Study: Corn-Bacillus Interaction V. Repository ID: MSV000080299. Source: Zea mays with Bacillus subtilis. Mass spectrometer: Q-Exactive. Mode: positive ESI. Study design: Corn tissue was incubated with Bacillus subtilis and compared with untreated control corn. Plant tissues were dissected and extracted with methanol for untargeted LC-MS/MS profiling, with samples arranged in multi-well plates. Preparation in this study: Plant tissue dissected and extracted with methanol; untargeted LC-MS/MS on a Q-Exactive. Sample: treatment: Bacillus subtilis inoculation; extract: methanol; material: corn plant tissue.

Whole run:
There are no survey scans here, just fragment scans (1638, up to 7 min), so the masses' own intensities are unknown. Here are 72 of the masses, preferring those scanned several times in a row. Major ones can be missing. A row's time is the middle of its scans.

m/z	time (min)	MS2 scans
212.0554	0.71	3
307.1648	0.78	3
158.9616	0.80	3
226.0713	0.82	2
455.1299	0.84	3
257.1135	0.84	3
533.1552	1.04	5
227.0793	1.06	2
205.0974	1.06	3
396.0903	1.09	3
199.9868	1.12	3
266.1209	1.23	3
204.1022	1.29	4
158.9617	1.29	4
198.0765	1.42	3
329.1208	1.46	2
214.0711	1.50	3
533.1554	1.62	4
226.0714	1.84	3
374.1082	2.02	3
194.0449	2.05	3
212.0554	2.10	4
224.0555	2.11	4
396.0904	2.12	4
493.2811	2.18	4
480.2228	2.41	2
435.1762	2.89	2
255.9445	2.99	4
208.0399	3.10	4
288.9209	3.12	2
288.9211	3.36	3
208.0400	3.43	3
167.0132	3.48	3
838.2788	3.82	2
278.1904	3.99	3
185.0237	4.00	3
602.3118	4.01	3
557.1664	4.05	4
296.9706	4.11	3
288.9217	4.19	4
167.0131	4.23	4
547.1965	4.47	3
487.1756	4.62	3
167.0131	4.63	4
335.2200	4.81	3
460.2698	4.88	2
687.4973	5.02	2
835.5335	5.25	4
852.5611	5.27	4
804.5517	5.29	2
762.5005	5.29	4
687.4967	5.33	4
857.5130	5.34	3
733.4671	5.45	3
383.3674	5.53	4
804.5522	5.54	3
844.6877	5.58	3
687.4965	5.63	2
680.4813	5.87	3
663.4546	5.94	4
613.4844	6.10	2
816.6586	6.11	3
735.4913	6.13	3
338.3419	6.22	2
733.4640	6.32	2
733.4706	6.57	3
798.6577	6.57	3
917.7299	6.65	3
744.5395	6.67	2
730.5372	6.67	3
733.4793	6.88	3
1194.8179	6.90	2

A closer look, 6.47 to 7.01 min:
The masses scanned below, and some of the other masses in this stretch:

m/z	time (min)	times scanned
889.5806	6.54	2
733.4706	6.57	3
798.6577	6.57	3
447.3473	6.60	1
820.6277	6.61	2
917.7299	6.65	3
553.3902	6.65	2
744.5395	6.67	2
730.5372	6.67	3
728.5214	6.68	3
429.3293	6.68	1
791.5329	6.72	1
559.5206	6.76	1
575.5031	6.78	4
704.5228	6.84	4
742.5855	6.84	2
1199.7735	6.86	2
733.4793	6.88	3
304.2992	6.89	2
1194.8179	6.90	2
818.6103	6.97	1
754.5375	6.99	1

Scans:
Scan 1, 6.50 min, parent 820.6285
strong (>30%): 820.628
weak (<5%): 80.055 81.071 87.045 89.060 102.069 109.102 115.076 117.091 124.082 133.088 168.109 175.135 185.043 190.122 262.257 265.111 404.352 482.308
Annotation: Probably HexCer 40:2;O3, C46H87NO9, as [M+Na]+. This ion alone may not settle the call.
Peak formulas, by exact mass:
  820.628: C46H87NNaO9+ precursor
  482.308: C24H45NNaO7+
  265.111: C17H15NO2+•
  190.122: C12H16NO+
  185.043: C6H10NaO5+
  175.135: C12H17N+•
  117.091: C6H13O2+
  115.076: C6H11O2+
  109.102: C8H13+
  87.045: C4H7O2+
  81.071: C6H9+

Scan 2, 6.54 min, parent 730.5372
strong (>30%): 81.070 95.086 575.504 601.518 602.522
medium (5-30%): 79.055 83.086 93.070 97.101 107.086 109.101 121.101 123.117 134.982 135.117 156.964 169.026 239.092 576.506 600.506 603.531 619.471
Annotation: The ion is C40H77NO8P+. This scan alone may not settle the call.
Peak formulas, by exact mass:
  619.471: C34H68O7P+
  601.518: C39H69O4+
  575.504: C37H67O4+
  239.092: C12H15O5+
  169.026: C4H10O5P+
  135.117: C10H15+
  123.117: C9H15+
  121.101: C9H13+
  109.101: C8H13+
  107.086: C8H11+
  97.101: C7H13+
  95.086: C7H11+
  93.070: C7H9+
  83.086: C6H11+
  81.070: C6H9+
  79.055: C6H7+

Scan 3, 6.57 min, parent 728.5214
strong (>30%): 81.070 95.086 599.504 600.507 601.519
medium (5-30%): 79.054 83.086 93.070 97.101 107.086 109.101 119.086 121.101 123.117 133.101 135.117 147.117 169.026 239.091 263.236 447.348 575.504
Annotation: Best ion formula, uncertain: C40H75NO8P+.
Peak formulas, by exact mass:
  601.519: C39H69O4+
  599.504: C39H67O4+
  575.504: C37H67O4+
  447.348: C28H47O4+
  263.236: C18H31O+
  239.091: C12H15O5+
  169.026: C4H10O5P+
  147.117: C11H15+
  135.117: C10H15+
  133.101: C10H13+
  123.117: C9H15+
  121.101: C9H13+
  119.086: C9H11+
  109.101: C8H13+
  107.086: C8H11+
  97.101: C7H13+
  95.086: C7H11+
  93.070: C7H9+
  83.086: C6H11+
  81.070: C6H9+
  79.054: C6H7+

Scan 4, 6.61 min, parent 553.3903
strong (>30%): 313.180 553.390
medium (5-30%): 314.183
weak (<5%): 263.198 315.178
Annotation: Ion C30H58NaO5S+, likely [M+Na]+ of C30H58O5S; structure open.
Ranked candidates for C30H58O5S [M+Na]+:
  37% Didodecyl 3,3'-sulphinylbispropionate, CCCCCCCCCCCCOC(=O)CC[S+]([O-])CCC(=O)OCCCCCCCCCCCC
  63% something else
Peak formulas, by exact mass:
  553.390: C30H58NaO5S+ precursor
  313.180: C15H30NaO3S+
  263.198: C15H28NaO2+

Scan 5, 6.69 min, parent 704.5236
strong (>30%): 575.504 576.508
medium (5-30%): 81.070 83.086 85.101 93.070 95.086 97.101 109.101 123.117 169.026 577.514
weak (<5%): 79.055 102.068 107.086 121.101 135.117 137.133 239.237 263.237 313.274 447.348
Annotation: Ion C38H75NO8P+, likely [M+NH4]+ of C38H71O8P; structure open. Class: Glycerophospholipids.
Peak formulas, by exact mass:
  575.504: C37H67O4+
  169.026: C4H10O5P+
  123.117: C9H15+
  121.101: C9H13+
  109.101: C8H13+
  97.101: C7H13+
  95.086: C7H11+
  93.070: C7H9+
  85.101: C6H13+
  83.086: C6H11+
  81.070: C6H9+

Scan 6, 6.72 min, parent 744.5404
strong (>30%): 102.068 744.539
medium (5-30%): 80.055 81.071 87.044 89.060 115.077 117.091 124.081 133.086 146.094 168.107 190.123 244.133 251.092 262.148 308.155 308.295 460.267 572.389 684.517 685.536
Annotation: Losses from the precursor: C2H4O2 to 684.517. Small ions: 133.086 C6H13O3+, 117.091 C6H13O2+, 89.060 C4H9O2+, 87.044 C4H7O2+. Commonly read as 133.086 (polyethylene glycol unit), 89.060 (polyethylene glycol unit), though other structures fit.

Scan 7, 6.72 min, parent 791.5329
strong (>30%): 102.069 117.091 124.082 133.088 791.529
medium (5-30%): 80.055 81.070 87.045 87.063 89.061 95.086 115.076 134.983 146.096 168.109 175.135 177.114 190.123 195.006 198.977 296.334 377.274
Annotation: Small ions: 117.091 C6H13O2+, 115.076 C6H11O2+, 95.086 C7H11+, 81.070 C6H9+.

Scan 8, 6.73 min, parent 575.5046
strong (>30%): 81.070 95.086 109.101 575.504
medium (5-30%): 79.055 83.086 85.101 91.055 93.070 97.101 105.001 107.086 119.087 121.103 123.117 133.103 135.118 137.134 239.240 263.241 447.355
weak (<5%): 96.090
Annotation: Formula candidates: C37H67O4+ 0.63. The first would be C37H66O4 as [M+H]+. Under C37H67O4+: assigned product ions: 123.117 C9H15+, 109.101 C8H13+, 107.086 C8H11+, 97.101 C7H13+, 95.086 C7H11+, 93.070 C7H9+, 91.055 C7H7+, 85.101 C6H13+, 83.086 C6H11+, 81.070 C6H9+, 79.055 C6H7+.

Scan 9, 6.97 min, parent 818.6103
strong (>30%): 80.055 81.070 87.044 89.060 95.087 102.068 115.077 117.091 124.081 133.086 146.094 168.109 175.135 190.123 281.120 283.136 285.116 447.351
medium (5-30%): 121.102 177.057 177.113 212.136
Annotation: Small ions: 133.086 C6H13O3+, 117.091 C6H13O2+, 89.060 C4H9O2+, 87.044 C4H7O2+, 81.070 C6H9+. Commonly read as 133.086 (polyethylene glycol unit), 89.060 (polyethylene glycol unit), though other structures fit.

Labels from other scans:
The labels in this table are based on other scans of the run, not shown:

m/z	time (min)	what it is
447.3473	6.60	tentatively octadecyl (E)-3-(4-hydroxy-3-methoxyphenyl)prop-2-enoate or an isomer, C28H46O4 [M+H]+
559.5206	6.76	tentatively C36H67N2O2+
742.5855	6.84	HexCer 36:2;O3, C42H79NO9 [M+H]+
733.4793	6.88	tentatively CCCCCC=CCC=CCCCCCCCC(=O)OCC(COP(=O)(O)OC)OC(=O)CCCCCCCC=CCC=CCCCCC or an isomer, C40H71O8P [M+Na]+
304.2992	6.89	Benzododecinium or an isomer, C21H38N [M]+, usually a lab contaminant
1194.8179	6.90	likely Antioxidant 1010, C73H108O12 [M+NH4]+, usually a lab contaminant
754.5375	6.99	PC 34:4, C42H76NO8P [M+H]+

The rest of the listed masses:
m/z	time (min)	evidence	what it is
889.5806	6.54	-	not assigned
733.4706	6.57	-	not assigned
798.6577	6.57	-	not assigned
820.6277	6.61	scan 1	likely HexCer 40:2;O3, C46H87NO9 [M+Na]+
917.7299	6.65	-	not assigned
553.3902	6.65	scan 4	probably C30H58O5S [M+Na]+
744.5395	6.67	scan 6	not assigned
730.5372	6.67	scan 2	probably C40H77NO8P+
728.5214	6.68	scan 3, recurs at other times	tentatively C40H75NO8P+ (perhaps background, or a peak's tail)
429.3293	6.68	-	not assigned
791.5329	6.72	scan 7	not assigned
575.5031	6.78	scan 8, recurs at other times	not assigned (perhaps background, or a peak's tail)
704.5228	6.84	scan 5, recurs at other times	probably C38H71O8P [M+NH4]+ (perhaps background, or a peak's tail)
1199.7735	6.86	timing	probably [M+Na]+ of the molecule that gives 1194.8179 (likely Antioxidant 1010), usually a lab contaminant
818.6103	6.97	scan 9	not assigned

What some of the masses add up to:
- At 6.90 min, 2 masses probably come from one molecule, likely Antioxidant 1010 (C73H108O12), usually a lab contaminant: 1194.8179 [M+NH4]+ and 1199.7735 [M+Na]+.